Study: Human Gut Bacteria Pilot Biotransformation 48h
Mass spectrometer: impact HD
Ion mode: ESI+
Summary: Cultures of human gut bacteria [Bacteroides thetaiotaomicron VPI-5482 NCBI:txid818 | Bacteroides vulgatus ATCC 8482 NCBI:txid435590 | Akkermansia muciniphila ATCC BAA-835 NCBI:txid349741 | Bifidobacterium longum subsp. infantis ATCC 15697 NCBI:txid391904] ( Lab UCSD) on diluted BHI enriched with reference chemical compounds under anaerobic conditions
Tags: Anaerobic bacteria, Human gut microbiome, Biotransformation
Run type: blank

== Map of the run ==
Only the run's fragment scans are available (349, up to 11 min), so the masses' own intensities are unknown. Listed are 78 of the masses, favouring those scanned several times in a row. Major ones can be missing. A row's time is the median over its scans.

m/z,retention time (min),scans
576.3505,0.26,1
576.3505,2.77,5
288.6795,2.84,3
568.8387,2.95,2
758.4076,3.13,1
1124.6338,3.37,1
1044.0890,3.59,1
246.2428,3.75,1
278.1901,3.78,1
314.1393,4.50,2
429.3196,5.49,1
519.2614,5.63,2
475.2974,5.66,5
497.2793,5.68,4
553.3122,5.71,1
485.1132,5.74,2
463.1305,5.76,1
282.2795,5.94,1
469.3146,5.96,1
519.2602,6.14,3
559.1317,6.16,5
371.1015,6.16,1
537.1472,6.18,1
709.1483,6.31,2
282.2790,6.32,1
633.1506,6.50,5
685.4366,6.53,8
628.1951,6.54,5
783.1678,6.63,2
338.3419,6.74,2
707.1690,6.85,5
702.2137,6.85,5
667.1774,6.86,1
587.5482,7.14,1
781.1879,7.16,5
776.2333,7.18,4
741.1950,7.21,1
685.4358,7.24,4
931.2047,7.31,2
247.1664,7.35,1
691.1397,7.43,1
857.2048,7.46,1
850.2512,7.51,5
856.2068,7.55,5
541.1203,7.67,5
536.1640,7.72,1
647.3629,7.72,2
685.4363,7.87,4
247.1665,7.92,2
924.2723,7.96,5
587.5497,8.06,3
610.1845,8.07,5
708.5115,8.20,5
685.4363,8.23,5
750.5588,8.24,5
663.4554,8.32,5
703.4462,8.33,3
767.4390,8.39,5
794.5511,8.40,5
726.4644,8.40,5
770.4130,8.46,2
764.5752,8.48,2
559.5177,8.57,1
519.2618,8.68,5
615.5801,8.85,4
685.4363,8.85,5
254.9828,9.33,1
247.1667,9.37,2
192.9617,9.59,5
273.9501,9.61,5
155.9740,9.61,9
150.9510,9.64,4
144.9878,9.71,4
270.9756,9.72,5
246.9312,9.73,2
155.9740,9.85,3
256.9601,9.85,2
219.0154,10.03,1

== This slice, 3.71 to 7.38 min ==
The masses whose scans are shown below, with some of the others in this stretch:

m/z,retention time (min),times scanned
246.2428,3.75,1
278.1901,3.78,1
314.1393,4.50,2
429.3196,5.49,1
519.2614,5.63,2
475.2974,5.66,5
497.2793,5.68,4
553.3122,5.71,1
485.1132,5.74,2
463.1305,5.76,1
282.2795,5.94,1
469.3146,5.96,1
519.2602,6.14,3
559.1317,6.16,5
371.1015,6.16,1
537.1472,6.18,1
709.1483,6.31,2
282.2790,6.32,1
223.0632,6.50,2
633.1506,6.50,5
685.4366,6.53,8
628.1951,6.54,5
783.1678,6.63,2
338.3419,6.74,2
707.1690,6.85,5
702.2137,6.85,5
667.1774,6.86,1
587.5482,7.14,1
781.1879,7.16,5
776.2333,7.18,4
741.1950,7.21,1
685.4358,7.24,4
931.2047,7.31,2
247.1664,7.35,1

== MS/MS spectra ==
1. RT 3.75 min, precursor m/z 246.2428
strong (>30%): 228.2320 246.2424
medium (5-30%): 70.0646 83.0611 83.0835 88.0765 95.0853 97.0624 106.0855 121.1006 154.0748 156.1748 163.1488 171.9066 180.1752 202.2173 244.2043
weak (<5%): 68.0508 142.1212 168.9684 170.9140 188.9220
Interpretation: The ion is C14H32NO2+. (p = 0.94).
Peak formulas, by exact mass:
  m/z 68.0508 C4H6N+
  m/z 70.0646 C4H8N+
  m/z 88.0765 C4H10NO+
  m/z 95.0853 C7H11+
  m/z 106.0855 C4H12NO2+
  m/z 121.1006 C9H13+
  m/z 156.1748 C10H22N+ loss of C4H10O2
  m/z 180.1752 C12H22N+
  m/z 202.2173 C12H28NO+ loss of C2H4O
  m/z 228.2320 C14H30NO+ loss of H2O
  m/z 246.2424 C14H32NO2+ precursor

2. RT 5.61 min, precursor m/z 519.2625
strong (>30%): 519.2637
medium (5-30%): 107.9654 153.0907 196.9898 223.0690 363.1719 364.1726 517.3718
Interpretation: Best ion formula, uncertain: C32H36N2NaO3+. Another ion of the same compound would help confirm this.

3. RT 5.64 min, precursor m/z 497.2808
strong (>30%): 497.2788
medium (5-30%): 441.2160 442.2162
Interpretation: Tentatively Cc1c(C)c(S(=O)(=O)NC(N)=NCCCC(N)C(=O)OC(C)(C)C)c(C)c2c1OC(C)(C)CC2 (C24H40N4O5S, [M+H]+). This scan alone may not settle the call. (p = 0.60).
Possible structures for C24H40N4O5S [M+H]+ (probability):
  Cc1c(C)c(S(=O)(=O)NC(N)=NCCCC(N)C(=O)OC(C)(C)C)c(C)c2c1OC(C)(C)CC2, p=60%
  other, p=40%
Peak formulas, by exact mass:
  m/z 441.2160 C20H33N4O5S+ loss of C4H8
  m/z 497.2788 C24H41N4O5S+ precursor

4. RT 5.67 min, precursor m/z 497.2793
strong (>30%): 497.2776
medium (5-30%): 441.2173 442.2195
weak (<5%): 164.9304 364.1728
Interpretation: Tentatively Cc1c(C)c(S(=O)(=O)NC(N)=NCCCC(N)C(=O)OC(C)(C)C)c(C)c2c1OC(C)(C)CC2 (C24H40N4O5S, [M+H]+). This scan alone may not settle the call. (p = 0.60).
Possible structures for C24H40N4O5S [M+H]+ (probability):
  Cc1c(C)c(S(=O)(=O)NC(N)=NCCCC(N)C(=O)OC(C)(C)C)c(C)c2c1OC(C)(C)CC2, p=60%
  other, p=40%
Peak formulas, by exact mass:
  m/z 441.2173 C20H33N4O5S+ loss of C4H8
  m/z 497.2776 C24H41N4O5S+ precursor

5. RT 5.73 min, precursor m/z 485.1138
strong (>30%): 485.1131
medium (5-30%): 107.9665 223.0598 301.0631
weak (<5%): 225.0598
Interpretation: The ion is C23H21F3N2NaO3S+. Another ion of the same compound would help confirm this. (p = 0.90).
Peak formulas, by exact mass:
  m/z 225.0598 C11H13O3S+
  m/z 485.1131 C23H21F3N2NaO3S+ precursor

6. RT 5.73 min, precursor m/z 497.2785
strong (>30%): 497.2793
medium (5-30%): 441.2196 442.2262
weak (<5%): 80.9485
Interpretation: Tentatively Cc1c(C)c(S(=O)(=O)NC(N)=NCCCC(N)C(=O)OC(C)(C)C)c(C)c2c1OC(C)(C)CC2 (C24H40N4O5S, [M+H]+). This scan alone may not settle the call. (p = 0.61).
Possible structures for C24H40N4O5S [M+H]+ (probability):
  Cc1c(C)c(S(=O)(=O)NC(N)=NCCCC(N)C(=O)OC(C)(C)C)c(C)c2c1OC(C)(C)CC2, p=61%
  other, p=39%
Peak formulas, by exact mass:
  m/z 441.2196 C20H33N4O5S+ loss of C4H8
  m/z 442.2262 C20H34N4O5S+•
  m/z 497.2793 C24H41N4O5S+ precursor

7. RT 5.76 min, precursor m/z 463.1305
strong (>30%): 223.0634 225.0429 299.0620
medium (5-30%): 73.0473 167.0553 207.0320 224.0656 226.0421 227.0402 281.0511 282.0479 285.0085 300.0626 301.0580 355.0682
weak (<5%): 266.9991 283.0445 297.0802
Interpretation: No formula scored well. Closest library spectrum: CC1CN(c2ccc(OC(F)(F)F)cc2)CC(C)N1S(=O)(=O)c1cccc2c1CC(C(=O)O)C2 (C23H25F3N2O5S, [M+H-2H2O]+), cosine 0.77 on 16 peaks; too weak to name it.

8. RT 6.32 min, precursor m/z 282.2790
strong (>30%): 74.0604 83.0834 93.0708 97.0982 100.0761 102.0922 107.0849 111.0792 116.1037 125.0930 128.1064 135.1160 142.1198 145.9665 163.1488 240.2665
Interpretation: Best ion formula, uncertain: C18H36NO+. (p = 0.81).
Peak formulas, by exact mass:
  m/z 74.0604 C3H8NO+
  m/z 93.0708 C7H9+
  m/z 100.0761 C5H10NO+
  m/z 102.0922 C5H12NO+
  m/z 107.0849 C8H11+
  m/z 128.1064 C7H14NO+
  m/z 135.1160 C10H15+

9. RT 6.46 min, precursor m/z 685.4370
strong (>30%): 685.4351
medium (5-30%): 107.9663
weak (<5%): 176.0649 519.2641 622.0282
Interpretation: Best ion formula, uncertain: C42H63NaO4P+. Another ion of the same compound would help confirm this.

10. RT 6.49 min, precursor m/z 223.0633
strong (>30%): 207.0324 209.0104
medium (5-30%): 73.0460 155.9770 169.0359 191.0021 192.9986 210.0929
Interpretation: Likely metal adduct ion. (p = 0.67)

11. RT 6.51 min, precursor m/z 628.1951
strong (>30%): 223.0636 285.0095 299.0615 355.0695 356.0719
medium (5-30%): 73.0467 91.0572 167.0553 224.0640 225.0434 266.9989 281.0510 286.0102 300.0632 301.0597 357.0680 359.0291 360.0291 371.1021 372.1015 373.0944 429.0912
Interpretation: Likely siloxane background ion. (p = 0.95)

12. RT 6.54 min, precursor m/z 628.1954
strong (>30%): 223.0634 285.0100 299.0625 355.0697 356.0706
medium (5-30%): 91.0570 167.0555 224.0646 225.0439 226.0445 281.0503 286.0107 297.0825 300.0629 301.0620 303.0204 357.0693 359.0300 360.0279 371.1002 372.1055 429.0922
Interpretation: Likely siloxane background ion. (p = 0.95)

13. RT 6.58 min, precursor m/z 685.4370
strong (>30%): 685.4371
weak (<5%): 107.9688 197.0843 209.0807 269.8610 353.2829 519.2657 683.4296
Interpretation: Best ion formula, uncertain: C42H63NaO4P+. Another ion of the same compound would help confirm this.

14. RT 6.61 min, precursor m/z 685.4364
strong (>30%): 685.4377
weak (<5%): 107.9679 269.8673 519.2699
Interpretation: Best ion formula, uncertain: C42H63NaO4P+. Another ion of the same compound would help confirm this.

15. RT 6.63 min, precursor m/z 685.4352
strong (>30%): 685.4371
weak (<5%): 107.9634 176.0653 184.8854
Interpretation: The ion is C42H63NaO4P+. Another ion of the same compound would help confirm this.

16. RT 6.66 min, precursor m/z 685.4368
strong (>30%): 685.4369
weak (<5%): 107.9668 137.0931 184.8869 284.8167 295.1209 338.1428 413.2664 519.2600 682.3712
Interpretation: The ion is C42H63NaO4P+. Another ion of the same compound would help confirm this.

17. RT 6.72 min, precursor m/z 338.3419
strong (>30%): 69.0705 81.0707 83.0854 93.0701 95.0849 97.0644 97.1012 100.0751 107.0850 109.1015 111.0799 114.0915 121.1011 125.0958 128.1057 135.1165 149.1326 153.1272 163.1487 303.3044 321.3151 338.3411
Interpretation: Likely formula C22H43NO ([M+H]+, ion C22H44NO+). (p = 0.96). Likely class: Fatty Acyls.
Peak formulas, by exact mass:
  m/z 69.0705 C5H9+
  m/z 81.0707 C6H9+
  m/z 83.0854 C6H11+
  m/z 93.0701 C7H9+
  m/z 95.0849 C7H11+
  m/z 97.0644 C6H9O+
  m/z 97.1012 C7H13+
  m/z 100.0751 C5H10NO+
  m/z 107.0850 C8H11+
  m/z 109.1015 C8H13+
  m/z 111.0799 C7H11O+
  m/z 114.0915 C6H12NO+
  m/z 121.1011 C9H13+
  m/z 125.0958 C8H13O+
  m/z 135.1165 C10H15+
  m/z 149.1326 C11H17+
  m/z 153.1272 C10H17O+
  m/z 163.1487 C12H19+
  m/z 303.3044 C22H39+ loss of H2O + NH3
  m/z 321.3151 C22H41O+ loss of NH3
  m/z 338.3411 C22H44NO+ precursor

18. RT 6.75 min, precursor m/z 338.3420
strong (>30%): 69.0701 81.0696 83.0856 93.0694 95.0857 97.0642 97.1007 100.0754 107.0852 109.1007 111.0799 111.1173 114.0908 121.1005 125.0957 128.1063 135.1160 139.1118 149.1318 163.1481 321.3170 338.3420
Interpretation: Likely formula C22H43NO ([M+H]+, ion C22H44NO+). (p = 0.96). Likely class: Fatty Acyls.
Peak formulas, by exact mass:
  m/z 69.0701 C5H9+
  m/z 81.0696 C6H9+
  m/z 83.0856 C6H11+
  m/z 93.0694 C7H9+
  m/z 95.0857 C7H11+
  m/z 97.0642 C6H9O+
  m/z 97.1007 C7H13+
  m/z 100.0754 C5H10NO+
  m/z 107.0852 C8H11+
  m/z 109.1007 C8H13+
  m/z 111.0799 C7H11O+
  m/z 111.1173 C8H15+
  m/z 114.0908 C6H12NO+
  m/z 121.1005 C9H13+
  m/z 125.0957 C8H13O+
  m/z 128.1063 C7H14NO+
  m/z 135.1160 C10H15+
  m/z 139.1118 C9H15O+
  m/z 149.1318 C11H17+
  m/z 163.1481 C12H19+
  m/z 321.3170 C22H41O+ loss of NH3
  m/z 338.3420 C22H44NO+ precursor

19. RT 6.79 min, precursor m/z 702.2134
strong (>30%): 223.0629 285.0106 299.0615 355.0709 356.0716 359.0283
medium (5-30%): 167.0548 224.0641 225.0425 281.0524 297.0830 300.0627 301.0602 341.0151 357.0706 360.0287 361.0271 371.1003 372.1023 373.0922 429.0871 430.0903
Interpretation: Likely siloxane background ion. (p = 0.95)

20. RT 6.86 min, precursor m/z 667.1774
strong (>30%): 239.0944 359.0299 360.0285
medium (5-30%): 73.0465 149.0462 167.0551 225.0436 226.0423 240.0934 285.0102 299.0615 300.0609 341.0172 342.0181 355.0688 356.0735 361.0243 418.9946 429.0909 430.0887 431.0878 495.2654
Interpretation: Likely siloxane background ion. (p = 0.95)

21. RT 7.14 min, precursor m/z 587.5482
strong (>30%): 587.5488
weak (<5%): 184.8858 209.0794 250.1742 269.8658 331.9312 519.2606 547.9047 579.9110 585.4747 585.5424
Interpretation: The ion is C36H72N2NaO2+. Another ion of the same compound would help confirm this.

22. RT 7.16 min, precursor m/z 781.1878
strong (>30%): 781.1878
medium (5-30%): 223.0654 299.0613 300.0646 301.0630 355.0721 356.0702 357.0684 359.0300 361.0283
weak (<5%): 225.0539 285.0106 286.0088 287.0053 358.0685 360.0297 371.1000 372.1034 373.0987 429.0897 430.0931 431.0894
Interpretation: Likely siloxane background ion. (p = 0.95)

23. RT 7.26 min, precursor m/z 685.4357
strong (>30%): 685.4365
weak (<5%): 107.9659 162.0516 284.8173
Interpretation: Likely siloxane background ion. This scan alone may not settle the call. (p = 0.92)

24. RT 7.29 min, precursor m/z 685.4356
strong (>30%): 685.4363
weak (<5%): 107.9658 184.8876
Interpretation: Likely siloxane background ion. This scan alone may not settle the call. (p = 0.92)

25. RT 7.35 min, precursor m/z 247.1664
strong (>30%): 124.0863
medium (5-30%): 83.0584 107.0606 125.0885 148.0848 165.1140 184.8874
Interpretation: Best ion formula, uncertain: C12H19N6+. (p = 0.74).
Peak formulas, by exact mass:
  m/z 107.0606 C6H7N2+
  m/z 124.0863 C6H10N3+
  m/z 165.1140 C8H13N4+ loss of C4H6N2

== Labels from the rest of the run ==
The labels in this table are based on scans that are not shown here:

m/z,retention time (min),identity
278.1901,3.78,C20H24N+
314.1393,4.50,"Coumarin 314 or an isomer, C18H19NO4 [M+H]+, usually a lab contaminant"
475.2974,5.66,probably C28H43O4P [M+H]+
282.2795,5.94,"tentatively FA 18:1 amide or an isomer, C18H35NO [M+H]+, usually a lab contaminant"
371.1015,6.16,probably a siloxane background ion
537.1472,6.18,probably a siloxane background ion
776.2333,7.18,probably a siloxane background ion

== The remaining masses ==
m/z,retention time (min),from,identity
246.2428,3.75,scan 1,C14H32NO2+
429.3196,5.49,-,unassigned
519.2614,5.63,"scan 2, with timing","tentatively C32H36N2NaO3+, though it may just be [M+Na]+ of the molecule that gives 497.2793 (C24H40N4O5S)"
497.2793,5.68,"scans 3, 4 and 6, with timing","tentatively Cc1c(C)c(S(=O)(=O)NC(N)=NCCCC(N)C(=O)OC(C)(C)C)c(C)c2c1OC(C)(C)CC2, C24H40N4O5S [M+H]+, though it may just be [M+Na]+ of the molecule that gives 475.2974 (C28H43O4P)"
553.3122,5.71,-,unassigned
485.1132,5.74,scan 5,probably C23H21F3N2NaO3S+
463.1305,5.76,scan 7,unassigned
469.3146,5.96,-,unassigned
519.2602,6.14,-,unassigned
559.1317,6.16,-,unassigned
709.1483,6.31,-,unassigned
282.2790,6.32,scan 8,tentatively C18H36NO+
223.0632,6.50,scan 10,probably a metal adduct ion
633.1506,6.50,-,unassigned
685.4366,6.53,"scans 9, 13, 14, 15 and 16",tentatively C42H63NaO4P+
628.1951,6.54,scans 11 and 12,probably a siloxane background ion
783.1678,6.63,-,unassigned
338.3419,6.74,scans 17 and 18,probably C22H43NO [M+H]+
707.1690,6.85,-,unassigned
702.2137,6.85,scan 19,probably a siloxane background ion
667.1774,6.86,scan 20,probably a siloxane background ion
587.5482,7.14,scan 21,probably C36H72N2NaO2+
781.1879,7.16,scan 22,probably a siloxane background ion
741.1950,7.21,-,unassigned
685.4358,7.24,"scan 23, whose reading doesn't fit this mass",unassigned
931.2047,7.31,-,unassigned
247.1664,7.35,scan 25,tentatively C12H19N6+